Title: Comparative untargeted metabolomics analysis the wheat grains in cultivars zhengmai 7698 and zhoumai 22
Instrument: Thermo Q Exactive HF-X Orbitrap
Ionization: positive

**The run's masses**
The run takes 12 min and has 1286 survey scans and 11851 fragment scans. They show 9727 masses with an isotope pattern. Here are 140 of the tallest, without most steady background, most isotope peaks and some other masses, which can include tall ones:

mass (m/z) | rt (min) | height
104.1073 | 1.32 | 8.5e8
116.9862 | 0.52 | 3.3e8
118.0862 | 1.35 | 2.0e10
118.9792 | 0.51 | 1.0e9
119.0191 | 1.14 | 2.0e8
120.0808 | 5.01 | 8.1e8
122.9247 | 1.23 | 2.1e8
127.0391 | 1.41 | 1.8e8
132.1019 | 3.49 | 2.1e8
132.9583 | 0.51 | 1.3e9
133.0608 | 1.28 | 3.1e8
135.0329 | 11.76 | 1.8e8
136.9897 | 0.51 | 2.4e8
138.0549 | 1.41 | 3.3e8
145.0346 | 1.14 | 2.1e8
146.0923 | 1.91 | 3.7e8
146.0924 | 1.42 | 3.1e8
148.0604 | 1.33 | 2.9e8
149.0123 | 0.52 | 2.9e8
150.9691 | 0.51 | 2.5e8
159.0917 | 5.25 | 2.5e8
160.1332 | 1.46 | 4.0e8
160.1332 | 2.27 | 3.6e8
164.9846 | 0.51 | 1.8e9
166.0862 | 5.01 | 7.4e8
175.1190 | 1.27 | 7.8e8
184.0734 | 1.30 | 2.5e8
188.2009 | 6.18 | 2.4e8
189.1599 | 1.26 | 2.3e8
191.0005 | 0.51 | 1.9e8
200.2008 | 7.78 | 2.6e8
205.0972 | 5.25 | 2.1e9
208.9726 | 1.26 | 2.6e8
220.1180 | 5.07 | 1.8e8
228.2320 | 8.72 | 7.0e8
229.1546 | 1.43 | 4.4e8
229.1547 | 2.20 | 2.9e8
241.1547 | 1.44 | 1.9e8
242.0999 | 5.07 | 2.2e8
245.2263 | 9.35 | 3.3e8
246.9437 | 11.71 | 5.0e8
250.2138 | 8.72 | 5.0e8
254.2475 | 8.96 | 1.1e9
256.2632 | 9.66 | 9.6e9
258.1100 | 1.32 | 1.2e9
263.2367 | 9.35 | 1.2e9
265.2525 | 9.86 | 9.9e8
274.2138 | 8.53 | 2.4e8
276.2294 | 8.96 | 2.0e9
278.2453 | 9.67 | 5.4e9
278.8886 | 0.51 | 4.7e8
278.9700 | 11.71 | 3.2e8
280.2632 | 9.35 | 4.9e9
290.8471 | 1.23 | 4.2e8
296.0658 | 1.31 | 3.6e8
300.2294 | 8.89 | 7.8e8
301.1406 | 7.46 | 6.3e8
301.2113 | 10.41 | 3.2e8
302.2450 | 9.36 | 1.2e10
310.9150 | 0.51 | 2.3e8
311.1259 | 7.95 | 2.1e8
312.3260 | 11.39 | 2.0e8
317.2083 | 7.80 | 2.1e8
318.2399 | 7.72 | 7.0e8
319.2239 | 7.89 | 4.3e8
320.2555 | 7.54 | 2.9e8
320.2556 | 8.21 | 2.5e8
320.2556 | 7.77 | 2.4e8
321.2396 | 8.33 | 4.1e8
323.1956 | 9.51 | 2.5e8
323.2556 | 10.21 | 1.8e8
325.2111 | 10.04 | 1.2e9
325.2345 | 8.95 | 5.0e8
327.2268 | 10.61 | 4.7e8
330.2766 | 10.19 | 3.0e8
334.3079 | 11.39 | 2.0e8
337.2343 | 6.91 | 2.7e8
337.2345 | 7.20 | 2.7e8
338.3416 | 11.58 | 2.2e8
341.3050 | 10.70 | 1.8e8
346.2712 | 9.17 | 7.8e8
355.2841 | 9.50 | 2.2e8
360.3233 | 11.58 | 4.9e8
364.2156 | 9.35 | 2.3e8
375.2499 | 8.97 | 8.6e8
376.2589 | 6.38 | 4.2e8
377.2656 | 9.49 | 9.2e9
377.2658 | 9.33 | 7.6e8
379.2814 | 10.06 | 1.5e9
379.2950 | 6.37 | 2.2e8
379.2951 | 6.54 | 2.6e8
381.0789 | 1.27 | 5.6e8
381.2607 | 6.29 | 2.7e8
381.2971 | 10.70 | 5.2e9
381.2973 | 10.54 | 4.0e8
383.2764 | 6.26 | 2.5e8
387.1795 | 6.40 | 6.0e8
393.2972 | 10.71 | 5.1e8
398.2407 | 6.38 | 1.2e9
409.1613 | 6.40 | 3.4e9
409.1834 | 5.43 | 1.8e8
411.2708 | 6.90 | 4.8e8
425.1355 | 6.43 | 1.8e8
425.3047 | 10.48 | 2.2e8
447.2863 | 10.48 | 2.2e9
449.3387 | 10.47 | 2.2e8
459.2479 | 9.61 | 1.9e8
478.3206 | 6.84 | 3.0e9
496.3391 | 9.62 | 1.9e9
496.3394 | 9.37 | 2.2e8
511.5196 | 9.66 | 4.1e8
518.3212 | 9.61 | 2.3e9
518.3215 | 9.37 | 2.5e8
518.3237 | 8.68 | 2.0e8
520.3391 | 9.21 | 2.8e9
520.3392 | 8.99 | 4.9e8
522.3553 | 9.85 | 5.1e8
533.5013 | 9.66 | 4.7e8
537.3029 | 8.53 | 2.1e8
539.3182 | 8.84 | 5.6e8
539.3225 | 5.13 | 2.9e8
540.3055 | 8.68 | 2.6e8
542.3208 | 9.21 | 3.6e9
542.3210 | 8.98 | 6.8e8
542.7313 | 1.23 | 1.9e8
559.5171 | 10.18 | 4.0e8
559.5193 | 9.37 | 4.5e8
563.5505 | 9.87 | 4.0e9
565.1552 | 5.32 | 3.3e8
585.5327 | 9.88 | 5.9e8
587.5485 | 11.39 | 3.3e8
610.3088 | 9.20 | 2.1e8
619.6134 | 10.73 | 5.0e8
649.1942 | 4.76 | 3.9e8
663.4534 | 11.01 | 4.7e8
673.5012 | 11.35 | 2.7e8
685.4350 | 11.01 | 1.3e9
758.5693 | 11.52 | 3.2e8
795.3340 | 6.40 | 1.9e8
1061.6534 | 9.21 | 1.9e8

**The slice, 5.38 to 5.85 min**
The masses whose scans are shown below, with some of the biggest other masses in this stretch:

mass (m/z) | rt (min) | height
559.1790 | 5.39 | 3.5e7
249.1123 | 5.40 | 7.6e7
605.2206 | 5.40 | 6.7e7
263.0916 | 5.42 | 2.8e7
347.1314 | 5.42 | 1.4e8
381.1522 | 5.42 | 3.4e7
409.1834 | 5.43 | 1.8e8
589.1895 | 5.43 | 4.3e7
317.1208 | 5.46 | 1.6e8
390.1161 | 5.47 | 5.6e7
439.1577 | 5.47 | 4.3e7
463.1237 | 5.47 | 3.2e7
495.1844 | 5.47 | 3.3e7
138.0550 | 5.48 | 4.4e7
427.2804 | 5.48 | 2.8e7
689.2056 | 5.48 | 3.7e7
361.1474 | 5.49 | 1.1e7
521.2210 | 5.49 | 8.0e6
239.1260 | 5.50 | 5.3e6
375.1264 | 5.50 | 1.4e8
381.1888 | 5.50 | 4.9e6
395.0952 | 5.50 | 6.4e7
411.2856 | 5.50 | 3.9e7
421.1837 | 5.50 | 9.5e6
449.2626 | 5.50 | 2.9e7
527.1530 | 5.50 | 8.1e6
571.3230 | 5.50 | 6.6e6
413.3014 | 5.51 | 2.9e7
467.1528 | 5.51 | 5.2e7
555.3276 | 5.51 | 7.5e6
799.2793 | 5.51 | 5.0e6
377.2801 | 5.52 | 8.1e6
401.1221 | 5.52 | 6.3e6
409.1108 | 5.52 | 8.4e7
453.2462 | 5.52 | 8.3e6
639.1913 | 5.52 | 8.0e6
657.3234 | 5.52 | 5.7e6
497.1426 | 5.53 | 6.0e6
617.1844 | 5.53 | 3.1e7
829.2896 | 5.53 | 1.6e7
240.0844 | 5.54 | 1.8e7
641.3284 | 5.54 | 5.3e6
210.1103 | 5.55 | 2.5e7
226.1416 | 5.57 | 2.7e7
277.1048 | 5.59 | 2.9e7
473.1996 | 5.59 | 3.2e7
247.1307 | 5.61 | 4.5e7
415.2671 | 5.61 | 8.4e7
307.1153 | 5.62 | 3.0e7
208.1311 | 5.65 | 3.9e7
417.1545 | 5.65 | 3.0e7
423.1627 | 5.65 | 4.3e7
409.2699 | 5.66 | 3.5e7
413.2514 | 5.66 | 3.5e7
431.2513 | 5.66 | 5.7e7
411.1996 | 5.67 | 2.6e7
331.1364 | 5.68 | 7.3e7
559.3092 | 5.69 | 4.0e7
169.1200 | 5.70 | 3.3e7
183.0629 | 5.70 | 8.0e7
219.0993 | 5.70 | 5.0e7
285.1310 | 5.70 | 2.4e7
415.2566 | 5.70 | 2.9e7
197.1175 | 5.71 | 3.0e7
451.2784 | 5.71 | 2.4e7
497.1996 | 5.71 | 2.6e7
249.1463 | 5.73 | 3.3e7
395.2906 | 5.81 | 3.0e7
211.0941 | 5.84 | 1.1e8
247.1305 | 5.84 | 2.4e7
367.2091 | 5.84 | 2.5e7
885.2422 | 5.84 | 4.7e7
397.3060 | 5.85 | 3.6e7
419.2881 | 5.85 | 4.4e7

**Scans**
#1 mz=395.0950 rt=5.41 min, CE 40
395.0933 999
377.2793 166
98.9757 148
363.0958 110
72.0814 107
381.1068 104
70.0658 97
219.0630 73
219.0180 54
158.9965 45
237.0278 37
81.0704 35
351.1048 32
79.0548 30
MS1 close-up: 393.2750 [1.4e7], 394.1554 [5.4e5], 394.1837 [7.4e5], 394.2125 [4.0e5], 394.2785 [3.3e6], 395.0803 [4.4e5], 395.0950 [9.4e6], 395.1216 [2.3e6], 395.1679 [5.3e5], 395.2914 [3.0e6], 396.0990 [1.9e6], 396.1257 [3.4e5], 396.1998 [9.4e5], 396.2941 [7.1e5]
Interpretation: Losses from the precursor: C6H8O6 to 219.0630. By mass alone: 81.0704 C6H9+, 79.0548 C6H7+, 72.0814 C4H10N+, 70.0658 C4H8N+. Commonly read as 70.0658 (proline immonium), though other structures fit.

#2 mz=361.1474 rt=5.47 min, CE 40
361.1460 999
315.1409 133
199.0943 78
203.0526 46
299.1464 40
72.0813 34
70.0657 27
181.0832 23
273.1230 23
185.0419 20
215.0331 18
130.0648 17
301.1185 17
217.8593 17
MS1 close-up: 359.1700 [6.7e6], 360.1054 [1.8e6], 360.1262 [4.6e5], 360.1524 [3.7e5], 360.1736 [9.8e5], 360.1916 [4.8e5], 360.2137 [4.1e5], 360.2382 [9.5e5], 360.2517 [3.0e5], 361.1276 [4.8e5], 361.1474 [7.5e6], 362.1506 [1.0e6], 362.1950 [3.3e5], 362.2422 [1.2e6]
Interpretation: Losses from the precursor: C6H10O5 to 199.0943. By mass alone: 130.0648 C9H8N+, 72.0813 C4H10N+, 70.0657 C4H8N+. Commonly read as 70.0657 (proline immonium), though other structures fit.

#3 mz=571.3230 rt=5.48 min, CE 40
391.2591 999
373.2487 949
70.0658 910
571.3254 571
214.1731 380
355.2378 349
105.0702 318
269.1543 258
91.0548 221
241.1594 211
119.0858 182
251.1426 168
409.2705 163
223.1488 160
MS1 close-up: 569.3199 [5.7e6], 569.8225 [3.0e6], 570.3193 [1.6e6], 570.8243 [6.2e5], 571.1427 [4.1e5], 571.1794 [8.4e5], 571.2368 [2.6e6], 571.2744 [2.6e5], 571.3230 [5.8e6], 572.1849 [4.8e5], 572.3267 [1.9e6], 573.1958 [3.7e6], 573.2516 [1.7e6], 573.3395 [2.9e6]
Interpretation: Losses from the precursor: C6H10O5 to 409.2705. By mass alone: 119.0858 C9H11+, 105.0702 C8H9+, 91.0548 C7H7+, 70.0658 C4H8N+. Commonly read as 91.0548 (benzyl or tropylium), 70.0658 (proline immonium), though other structures fit.

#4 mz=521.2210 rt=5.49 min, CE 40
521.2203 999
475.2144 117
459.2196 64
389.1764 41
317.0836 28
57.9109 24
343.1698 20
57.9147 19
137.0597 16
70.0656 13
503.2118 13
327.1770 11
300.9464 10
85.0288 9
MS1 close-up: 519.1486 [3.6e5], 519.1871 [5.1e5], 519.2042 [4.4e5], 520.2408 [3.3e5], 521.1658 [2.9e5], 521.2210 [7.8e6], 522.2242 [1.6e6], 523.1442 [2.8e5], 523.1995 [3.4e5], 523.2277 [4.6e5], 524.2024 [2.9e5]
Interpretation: Losses from the precursor: H2O to 503.2118. By mass alone: 85.0288 C4H5O2+, 70.0656 C4H8N+.

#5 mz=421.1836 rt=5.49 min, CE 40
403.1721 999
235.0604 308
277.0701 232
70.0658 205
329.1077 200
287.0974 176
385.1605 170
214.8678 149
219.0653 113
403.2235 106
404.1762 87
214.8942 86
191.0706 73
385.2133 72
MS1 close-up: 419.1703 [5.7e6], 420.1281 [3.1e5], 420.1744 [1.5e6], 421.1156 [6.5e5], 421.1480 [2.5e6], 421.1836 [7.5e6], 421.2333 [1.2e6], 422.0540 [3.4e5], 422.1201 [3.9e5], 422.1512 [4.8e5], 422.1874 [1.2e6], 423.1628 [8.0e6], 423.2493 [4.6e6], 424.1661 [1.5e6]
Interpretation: By mass alone: 70.0658 C4H8N+. Commonly read as 70.0658 (proline immonium), though other structures fit.

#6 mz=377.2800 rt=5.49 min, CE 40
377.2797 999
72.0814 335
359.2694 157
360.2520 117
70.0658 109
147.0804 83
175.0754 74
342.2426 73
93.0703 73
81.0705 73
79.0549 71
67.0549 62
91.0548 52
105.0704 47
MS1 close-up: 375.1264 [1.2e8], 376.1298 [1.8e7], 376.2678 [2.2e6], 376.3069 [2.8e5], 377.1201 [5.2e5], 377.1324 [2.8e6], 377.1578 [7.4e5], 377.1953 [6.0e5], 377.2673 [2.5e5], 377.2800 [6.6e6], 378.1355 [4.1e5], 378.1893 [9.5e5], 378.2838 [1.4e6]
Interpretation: Likely formula C22H36N2O3 ([M+H]+, ion C22H37N2O3+).
Peak assignments: 377.2797 = C22H37N2O3+ precursor; 359.2694 = C22H35N2O2+; 342.2426 = C22H32NO2+; 175.0754 = C11H11O2+; 147.0804 = C10H11O+; 105.0704 = C8H9+; 93.0703 = C7H9+; 91.0548 = C7H7+; 81.0705 = C6H9+; 79.0549 = C6H7+; 72.0814 = C4H10N+; 70.0658 = C4H8N+; 67.0549 = C5H7+

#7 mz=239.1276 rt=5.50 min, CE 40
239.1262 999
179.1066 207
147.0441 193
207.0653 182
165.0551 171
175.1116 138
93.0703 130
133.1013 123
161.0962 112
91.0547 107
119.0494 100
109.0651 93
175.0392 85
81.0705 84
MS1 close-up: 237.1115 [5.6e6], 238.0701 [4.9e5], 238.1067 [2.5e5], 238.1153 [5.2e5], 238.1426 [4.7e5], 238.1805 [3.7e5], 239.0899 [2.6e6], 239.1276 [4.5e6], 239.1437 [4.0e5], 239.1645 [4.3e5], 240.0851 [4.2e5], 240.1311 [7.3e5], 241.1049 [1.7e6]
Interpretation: Losses from the precursor: C2H4O2 to 179.1066, CH2O2 + H2O to 175.1116, C6H10O4 to 93.0703. By mass alone: 133.1013 C10H13+, 109.0651 C7H9O+, 93.0703 C7H9+, 91.0547 C7H7+, 81.0705 C6H9+. Commonly read as 91.0547 (benzyl or tropylium), though other structures fit.

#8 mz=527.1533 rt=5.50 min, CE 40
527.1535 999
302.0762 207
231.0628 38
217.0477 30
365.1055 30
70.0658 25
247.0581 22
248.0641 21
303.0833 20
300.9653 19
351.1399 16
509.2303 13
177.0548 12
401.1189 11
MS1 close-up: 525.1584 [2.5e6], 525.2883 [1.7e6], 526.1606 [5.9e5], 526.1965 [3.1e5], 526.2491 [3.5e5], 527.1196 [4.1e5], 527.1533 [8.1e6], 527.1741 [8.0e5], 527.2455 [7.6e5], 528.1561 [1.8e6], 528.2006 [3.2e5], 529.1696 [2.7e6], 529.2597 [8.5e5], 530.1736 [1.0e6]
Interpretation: Tentative formulas, best first: C26H24N4NaO7+, score 0.09. By mass alone: 70.0658 C4H8N+.

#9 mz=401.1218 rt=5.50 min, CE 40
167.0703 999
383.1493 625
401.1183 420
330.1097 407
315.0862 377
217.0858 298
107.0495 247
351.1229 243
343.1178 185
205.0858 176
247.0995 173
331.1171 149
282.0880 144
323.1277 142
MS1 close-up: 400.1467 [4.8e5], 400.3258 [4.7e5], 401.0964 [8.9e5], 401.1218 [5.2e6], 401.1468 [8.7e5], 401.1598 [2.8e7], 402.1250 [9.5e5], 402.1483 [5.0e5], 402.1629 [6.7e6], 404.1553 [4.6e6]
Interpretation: Reads as metal adduct ion. The spectrum may be mixed.

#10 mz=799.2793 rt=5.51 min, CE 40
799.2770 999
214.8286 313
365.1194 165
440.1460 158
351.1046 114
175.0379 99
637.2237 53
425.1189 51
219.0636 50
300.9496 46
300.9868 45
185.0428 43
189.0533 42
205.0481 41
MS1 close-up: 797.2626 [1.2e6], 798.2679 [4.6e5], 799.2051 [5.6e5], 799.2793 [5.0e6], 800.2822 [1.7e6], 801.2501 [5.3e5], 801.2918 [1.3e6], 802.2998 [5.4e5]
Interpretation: Unknown.

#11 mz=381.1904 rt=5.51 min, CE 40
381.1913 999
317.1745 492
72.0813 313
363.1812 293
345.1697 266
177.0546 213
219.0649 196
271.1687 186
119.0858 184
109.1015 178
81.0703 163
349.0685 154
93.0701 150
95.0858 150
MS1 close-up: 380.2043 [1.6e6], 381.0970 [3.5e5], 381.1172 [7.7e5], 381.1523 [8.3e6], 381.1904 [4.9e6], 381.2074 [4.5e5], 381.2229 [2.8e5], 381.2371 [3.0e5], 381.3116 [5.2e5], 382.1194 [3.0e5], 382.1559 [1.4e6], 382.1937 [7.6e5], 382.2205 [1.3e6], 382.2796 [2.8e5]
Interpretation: Losses from the precursor: H2O to 363.1812, 2 H2O to 345.1697, CH2O2 + H2O to 317.1745. By mass alone: 119.0858 C9H11+, 109.1015 C8H13+, 95.0858 C7H11+, 93.0701 C7H9+, 81.0703 C6H9+, 72.0813 C4H10N+. The spectrum may be mixed.

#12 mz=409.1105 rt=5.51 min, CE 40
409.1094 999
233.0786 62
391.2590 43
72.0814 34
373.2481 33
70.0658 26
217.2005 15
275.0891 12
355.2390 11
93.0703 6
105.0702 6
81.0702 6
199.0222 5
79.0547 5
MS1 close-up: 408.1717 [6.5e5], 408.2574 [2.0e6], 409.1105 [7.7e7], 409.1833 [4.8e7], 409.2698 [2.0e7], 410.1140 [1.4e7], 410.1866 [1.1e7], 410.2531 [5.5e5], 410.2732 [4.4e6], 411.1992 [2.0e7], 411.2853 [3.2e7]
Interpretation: Losses from the precursor: C6H8O6 to 233.0786. By mass alone: 105.0702 C8H9+, 93.0703 C7H9+, 81.0702 C6H9+, 79.0547 C6H7+, 72.0814 C4H10N+, 70.0658 C4H8N+. Commonly read as 70.0658 (proline immonium), though other structures fit.

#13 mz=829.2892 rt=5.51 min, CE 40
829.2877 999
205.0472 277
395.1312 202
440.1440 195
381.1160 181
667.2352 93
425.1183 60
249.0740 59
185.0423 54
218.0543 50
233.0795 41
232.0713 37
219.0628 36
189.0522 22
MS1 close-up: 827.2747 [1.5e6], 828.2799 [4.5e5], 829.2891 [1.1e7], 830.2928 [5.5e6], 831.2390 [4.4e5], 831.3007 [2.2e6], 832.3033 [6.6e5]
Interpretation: Likely formula C39H50O18 ([M+Na]+, ion C39H50NaO18+). Likely class: Lignan glycosides.
Peak assignments: 829.2877 = C39H50NaO18+ precursor; 440.1440 = C22H25NaO8+•; 425.1183 = C30H17O3+; 395.1312 = C17H24NaO9+; 381.1160 = C16H22NaO9+; 249.0740 = C11H14NaO5+; 233.0795 = C11H14NaO4+; 232.0713 = C11H13NaO4+•; 219.0628 = C10H12NaO4+; 205.0472 = C9H10NaO4+; 189.0522 = C9H10NaO3+; 185.0423 = C6H10NaO5+
Possible structures for C39H50O18 [M+Na]+ (probability): COc1cc(C2OCC3C(c4cc(OC)c(OC(CO)C(O)c5cc(OC)c(OC6OC(CO)C(O)C(O)C6O)c(OC)c5)c(OC)c4)OCC23)cc(OC)c1O (0.19); COc1cc(C2OCC3C(c4cc(OC)c(OC(CO)C(O)c5ccc(OC)c(OC6OC(CO)C(O)C(O)C6O)c5OC)c(OC)c4)OCC23)cc(OC)c1O (in silico) (0.07); not listed (0.74)

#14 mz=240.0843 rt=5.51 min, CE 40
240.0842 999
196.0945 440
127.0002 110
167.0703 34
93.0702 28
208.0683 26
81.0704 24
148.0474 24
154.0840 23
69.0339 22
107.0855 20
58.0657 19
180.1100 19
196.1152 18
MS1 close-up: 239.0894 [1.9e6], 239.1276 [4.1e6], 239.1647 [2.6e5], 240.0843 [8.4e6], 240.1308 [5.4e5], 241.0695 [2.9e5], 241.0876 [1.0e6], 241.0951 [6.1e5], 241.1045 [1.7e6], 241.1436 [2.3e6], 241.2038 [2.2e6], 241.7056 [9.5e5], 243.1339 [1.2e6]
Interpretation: Likely formula C9H15NO5 ([M+Na]+, ion C9H15NNaO5+). Likely class: Carboxylic acids and derivatives.
Peak assignments: 240.0842 = C9H15NNaO5+ precursor; 196.0945 = C8H15NNaO3+; 167.0703 = C9H11O3+; 154.0840 = C6H13NNaO2+; 127.0002 = C3H4NaO4+; 107.0855 = C8H11+; 93.0702 = C7H9+; 81.0704 = C6H9+; 69.0339 = C4H5O+; 58.0657 = C3H8N+
Possible structures for C9H15NO5 [M+Na]+ (probability): 2-[(2-carboxyacetyl)amino]-3-methylpentanoic acid, CCC(C)C(NC(=O)CC(=O)O)C(=O)O (in silico) (0.07); 2-[(2-carboxyacetyl)amino]-4-methylpentanoic acid, CC(C)CC(NC(=O)CC(=O)O)C(=O)O (in silico) (0.05); not listed (0.88)

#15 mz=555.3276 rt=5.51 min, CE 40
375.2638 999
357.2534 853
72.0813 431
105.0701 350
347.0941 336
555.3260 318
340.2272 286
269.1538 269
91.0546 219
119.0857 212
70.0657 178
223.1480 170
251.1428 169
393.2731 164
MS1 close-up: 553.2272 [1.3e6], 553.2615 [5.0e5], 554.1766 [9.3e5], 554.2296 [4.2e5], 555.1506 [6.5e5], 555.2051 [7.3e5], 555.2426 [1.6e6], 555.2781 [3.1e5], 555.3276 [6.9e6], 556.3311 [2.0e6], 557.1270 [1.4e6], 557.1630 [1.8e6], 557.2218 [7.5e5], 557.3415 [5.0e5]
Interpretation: Ion C28H47N2O9+; neutral C28H46N2O9, RDBE 7; structure open.
Peak assignments: 555.3260 = C28H47N2O9+ precursor; 375.2638 = C22H35N2O3+; 357.2534 = C22H33N2O2+; 269.1538 = C18H21O2+; 251.1428 = C18H19O+; 223.1480 = C17H19+; 119.0857 = C9H11+; 105.0701 = C8H9+; 91.0546 = C7H7+; 72.0813 = C4H10N+; 70.0657 = C4H8N+

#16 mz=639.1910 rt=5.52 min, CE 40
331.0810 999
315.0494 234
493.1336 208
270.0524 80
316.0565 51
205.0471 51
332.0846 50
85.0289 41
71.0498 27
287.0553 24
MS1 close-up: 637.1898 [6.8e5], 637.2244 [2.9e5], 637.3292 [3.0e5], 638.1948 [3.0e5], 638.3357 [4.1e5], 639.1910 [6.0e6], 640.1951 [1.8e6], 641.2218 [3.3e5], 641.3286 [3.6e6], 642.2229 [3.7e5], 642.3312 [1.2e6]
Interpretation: Tentatively Tricin 7-rutinoside, COc1cc(-c2cc(=O)c3c(O)cc(OC4OC(COC5OC(C)C(O)C(O)C5O)C(O)C(O)C4O)cc3o2)cc(OC)c1O or a related isomer (C29H34O16, [M+H]+). Likely class: Flavonoids.
Peak assignments: 493.1336 = C23H25O12+; 331.0810 = C17H15O7+; 85.0289 = C4H5O2+
Possible structures for C29H34O16 [M+H]+ (probability): Tricin 7-rutinoside, COc1cc(-c2cc(=O)c3c(O)cc(OC4OC(COC5OC(C)C(O)C(O)C5O)C(O)C(O)C4O)cc3o2)cc(OC)c1O (0.34); not listed (0.66)

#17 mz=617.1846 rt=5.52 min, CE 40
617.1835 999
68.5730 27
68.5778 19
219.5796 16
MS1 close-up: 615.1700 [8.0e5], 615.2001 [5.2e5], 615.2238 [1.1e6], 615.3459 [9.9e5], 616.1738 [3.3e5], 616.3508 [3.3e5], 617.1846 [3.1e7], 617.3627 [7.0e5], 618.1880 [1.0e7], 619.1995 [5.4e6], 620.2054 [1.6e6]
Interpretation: Ion formula probably C28H34NaO14+. Another ion of the same compound would help confirm this.

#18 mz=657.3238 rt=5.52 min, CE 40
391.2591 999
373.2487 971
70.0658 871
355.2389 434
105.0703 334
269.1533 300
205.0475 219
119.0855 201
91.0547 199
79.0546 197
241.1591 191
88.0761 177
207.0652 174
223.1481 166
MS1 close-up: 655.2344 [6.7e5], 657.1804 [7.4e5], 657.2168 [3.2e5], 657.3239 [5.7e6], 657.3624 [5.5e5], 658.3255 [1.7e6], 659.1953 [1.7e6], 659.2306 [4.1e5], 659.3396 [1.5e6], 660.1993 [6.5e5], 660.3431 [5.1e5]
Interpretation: Tentative formulas, best first: C31H49N2O13+, score 0.08. By mass alone: 119.0855 C9H11+, 105.0703 C8H9+, 91.0547 C7H7+, 88.0761 C4H10NO+, 79.0546 C6H7+, 70.0658 C4H8N+. Commonly read as 91.0547 (benzyl or tropylium), 70.0658 (proline immonium), though other structures fit.

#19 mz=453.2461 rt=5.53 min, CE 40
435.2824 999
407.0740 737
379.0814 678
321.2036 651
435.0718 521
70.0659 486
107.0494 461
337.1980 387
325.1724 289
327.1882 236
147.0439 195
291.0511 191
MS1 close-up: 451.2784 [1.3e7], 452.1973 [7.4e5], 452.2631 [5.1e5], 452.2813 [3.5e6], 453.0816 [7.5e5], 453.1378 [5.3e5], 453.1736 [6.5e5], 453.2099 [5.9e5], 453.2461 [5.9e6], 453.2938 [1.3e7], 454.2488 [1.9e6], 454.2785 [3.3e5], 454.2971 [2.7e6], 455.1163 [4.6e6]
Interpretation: Losses from the precursor: C5H8O4 to 321.2036. By mass alone: 107.0494 C7H7O+, 70.0659 C4H8N+. Commonly read as 70.0659 (proline immonium), though other structures fit. The spectrum may be mixed.

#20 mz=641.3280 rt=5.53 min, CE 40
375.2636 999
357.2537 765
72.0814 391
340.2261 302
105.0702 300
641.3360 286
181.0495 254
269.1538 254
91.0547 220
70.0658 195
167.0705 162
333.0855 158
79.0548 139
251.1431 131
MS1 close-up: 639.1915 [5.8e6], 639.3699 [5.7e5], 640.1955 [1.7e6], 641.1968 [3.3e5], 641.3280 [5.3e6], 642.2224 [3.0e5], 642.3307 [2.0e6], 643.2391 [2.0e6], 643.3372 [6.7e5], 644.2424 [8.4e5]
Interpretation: Ion formula probably C32H45N6O8+. The call may need more than this one scan.
Peak assignments: 641.3360 = C32H45N6O8+ precursor; 357.2537 = C22H33N2O2+; 269.1538 = C18H21O2+; 251.1431 = C18H19O+; 181.0495 = C9H9O4+; 167.0705 = C9H11O3+; 105.0702 = C8H9+; 91.0547 = C7H7+; 79.0548 = C6H7+; 72.0814 = C4H10N+; 70.0658 = C4H8N+

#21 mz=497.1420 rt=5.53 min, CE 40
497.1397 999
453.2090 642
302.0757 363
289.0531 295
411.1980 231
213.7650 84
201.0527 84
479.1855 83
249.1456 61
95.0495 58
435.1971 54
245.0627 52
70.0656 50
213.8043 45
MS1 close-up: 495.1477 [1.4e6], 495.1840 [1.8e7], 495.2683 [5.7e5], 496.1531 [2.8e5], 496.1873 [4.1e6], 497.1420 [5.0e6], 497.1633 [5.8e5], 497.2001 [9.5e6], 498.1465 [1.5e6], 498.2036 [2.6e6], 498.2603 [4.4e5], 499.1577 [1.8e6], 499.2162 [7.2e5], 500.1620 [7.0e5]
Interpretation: Ion formula probably C24H26NaO10+. The call may need more than this one scan. The spectrum may be mixed.

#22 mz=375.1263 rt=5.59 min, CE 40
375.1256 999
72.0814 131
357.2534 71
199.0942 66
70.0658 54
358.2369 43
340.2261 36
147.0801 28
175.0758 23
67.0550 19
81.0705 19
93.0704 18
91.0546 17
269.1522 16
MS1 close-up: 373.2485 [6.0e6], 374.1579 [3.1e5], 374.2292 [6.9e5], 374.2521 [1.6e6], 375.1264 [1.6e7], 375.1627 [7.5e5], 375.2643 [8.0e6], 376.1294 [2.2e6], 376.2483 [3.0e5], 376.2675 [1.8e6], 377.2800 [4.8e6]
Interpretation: Losses from the precursor: C6H8O6 to 199.0942. By mass alone: 93.0704 C7H9+, 91.0546 C7H7+, 81.0705 C6H9+, 72.0814 C4H10N+, 70.0658 C4H8N+, 67.0550 C5H7+. Commonly read as 70.0658 (proline immonium), though other structures fit.

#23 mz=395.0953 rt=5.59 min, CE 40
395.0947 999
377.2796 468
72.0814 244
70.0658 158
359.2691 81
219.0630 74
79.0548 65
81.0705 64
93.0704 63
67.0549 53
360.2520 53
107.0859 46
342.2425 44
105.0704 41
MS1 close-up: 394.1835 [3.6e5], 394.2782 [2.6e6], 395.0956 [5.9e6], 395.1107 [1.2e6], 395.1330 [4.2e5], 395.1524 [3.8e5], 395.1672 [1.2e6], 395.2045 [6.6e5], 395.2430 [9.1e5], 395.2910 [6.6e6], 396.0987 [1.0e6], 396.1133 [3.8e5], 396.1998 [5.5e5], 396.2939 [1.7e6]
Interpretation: By mass alone: 107.0859 C8H11+, 105.0704 C8H9+, 93.0704 C7H9+, 81.0705 C6H9+, 79.0548 C6H7+, 72.0814 C4H10N+, 70.0658 C4H8N+, 67.0549 C5H7+. Commonly read as 70.0658 (proline immonium), though other structures fit. The spectrum may be mixed.

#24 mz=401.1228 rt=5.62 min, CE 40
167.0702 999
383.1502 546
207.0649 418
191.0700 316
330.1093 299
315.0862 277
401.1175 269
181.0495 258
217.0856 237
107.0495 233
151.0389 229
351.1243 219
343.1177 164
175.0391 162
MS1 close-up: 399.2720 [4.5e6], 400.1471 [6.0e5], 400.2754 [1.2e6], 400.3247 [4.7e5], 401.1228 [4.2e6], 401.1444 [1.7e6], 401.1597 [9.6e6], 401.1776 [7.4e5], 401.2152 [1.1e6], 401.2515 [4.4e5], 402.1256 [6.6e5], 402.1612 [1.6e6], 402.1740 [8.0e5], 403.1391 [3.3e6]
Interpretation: Ion formula probably C21H21O8+. Another ion of the same compound would help confirm this. The spectrum may be mixed.
Peak assignments: 343.1177 = C19H19O6+; 315.0862 = C17H15O6+; 217.0856 = C13H13O3+; 207.0649 = C11H11O4+; 191.0700 = C11H11O3+; 181.0495 = C9H9O4+; 175.0391 = C10H7O3+; 167.0702 = C9H11O3+; 151.0389 = C8H7O3+; 107.0495 = C7H7O+

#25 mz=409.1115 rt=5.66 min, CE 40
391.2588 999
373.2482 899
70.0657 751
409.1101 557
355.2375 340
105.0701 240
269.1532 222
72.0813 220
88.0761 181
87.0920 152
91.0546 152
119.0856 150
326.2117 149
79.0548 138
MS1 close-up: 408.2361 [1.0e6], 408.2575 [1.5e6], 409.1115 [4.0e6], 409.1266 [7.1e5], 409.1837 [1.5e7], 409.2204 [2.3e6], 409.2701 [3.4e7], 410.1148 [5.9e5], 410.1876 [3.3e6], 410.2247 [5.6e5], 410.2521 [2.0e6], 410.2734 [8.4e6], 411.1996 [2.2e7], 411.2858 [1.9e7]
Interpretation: By mass alone: 119.0856 C9H11+, 105.0701 C8H9+, 91.0546 C7H7+, 88.0761 C4H10NO+, 87.0920 C4H11N2+, 79.0548 C6H7+, 72.0813 C4H10N+, 70.0657 C4H8N+. Commonly read as 91.0546 (benzyl or tropylium), 70.0657 (proline immonium), though other structures fit. The spectrum may be mixed.

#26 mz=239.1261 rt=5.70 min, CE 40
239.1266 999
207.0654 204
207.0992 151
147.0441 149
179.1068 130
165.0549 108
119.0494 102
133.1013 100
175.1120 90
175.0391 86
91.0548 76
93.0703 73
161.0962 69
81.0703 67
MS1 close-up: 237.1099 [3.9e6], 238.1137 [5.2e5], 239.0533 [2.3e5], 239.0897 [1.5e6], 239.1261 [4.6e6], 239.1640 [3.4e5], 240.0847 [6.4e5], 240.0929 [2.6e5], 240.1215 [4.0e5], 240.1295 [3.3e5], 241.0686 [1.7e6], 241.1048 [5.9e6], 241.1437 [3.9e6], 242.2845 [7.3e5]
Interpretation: By mass alone: 133.1013 C10H13+, 81.0703 C6H9+.

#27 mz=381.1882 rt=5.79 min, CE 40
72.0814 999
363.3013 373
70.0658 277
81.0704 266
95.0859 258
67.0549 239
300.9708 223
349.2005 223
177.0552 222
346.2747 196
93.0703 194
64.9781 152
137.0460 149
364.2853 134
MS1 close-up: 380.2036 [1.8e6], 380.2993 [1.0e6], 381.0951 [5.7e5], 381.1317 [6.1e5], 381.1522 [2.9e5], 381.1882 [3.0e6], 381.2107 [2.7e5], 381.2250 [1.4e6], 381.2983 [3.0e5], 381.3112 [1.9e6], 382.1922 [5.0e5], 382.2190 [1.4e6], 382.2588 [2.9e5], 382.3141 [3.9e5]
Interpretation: By mass alone: 137.0460 C5H5N4O+, 95.0859 C7H11+, 93.0703 C7H9+, 81.0704 C6H9+, 72.0814 C4H10N+, 70.0658 C4H8N+, 67.0549 C5H7+. Commonly read as 70.0658 (proline immonium), though other structures fit. The spectrum may be mixed.

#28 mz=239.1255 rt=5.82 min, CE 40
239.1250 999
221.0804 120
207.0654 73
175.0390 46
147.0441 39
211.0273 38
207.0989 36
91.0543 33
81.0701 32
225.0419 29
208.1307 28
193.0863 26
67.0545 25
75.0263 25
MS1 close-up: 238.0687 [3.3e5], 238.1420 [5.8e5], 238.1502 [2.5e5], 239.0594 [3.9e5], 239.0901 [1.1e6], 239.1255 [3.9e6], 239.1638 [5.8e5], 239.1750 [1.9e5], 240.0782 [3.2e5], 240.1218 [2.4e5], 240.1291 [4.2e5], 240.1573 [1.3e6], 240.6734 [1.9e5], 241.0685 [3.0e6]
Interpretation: Composition C11H20NaO4+; not identified further. Another ion of the same compound would help confirm this.

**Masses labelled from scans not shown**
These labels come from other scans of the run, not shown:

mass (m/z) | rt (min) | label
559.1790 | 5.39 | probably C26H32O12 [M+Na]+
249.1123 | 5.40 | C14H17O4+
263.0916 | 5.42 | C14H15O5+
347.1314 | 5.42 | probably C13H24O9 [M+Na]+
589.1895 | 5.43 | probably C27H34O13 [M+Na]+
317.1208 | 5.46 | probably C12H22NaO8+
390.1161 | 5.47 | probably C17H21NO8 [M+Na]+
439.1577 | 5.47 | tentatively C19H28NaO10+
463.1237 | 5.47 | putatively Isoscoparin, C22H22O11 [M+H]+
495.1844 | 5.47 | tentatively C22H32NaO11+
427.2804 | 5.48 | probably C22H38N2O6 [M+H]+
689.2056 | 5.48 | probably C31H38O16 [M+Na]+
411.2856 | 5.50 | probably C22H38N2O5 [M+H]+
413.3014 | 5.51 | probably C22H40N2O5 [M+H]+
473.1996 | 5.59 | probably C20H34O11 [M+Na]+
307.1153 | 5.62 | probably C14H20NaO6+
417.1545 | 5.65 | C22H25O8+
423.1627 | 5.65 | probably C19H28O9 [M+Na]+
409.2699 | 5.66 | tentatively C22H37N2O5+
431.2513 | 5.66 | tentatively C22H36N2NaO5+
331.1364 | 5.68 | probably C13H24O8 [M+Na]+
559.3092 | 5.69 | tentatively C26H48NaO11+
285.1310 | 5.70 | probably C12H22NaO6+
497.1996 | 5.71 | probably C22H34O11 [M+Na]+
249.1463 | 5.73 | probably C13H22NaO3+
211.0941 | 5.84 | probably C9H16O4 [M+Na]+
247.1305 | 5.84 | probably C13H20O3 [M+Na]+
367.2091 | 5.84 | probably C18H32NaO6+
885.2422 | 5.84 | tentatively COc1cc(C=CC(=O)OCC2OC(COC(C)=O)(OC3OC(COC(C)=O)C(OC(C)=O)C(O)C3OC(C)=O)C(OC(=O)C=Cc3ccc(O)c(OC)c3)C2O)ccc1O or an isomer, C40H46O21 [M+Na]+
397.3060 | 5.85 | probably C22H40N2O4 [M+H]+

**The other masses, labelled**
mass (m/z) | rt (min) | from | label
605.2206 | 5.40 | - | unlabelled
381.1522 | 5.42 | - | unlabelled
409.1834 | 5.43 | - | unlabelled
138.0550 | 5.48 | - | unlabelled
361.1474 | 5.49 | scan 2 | unlabelled
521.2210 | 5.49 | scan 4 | unlabelled
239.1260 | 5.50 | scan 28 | probably C11H20NaO4+
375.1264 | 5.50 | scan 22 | unlabelled
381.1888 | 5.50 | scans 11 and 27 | unlabelled
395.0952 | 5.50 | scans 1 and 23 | unlabelled
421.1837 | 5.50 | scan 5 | unlabelled
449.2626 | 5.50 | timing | probably [M+Na]+ of the molecule that gives 427.2804 (C22H38N2O6)
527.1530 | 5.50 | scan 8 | unlabelled
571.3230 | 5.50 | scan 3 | unlabelled
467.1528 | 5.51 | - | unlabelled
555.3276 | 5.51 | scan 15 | C28H47N2O9+
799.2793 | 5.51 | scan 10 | unlabelled
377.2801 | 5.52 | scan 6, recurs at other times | probably C22H36N2O3 [M+H]+ (perhaps background, or a peak's tail)
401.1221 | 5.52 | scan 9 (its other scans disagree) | probably a metal adduct ion
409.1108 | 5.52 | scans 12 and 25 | unlabelled
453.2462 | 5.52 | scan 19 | unlabelled
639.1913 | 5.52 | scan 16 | tentatively Tricin 7-rutinoside or an isomer, C29H34O16 [M+H]+
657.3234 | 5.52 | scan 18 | unlabelled
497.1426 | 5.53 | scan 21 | tentatively C24H26NaO10+ (the spectrum may be mixed)
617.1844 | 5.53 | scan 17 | tentatively C28H34NaO14+
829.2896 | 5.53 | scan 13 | probably C39H50O18 [M+Na]+
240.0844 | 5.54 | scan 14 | probably C9H15NO5 [M+Na]+
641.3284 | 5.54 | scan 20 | tentatively C32H45N6O8+
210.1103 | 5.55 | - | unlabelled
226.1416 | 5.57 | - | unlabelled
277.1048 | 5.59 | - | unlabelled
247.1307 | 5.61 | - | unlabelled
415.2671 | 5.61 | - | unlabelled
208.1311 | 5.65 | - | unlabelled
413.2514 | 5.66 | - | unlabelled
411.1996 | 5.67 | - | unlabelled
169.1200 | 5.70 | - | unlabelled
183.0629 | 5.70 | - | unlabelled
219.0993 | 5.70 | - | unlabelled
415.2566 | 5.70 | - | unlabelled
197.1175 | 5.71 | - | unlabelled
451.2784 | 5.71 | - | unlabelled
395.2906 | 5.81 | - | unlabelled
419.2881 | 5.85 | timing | probably [M+Na]+ of the molecule that gives 397.3060 (C22H40N2O4)

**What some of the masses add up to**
- At 5.48 min, 2 masses probably come from one molecule, C22H38N2O6: 427.2804 [M+H]+ and 449.2626 [M+Na]+.
- At 5.85 min, 2 masses probably come from one molecule, C22H40N2O4: 397.3060 [M+H]+ and 419.2881 [M+Na]+.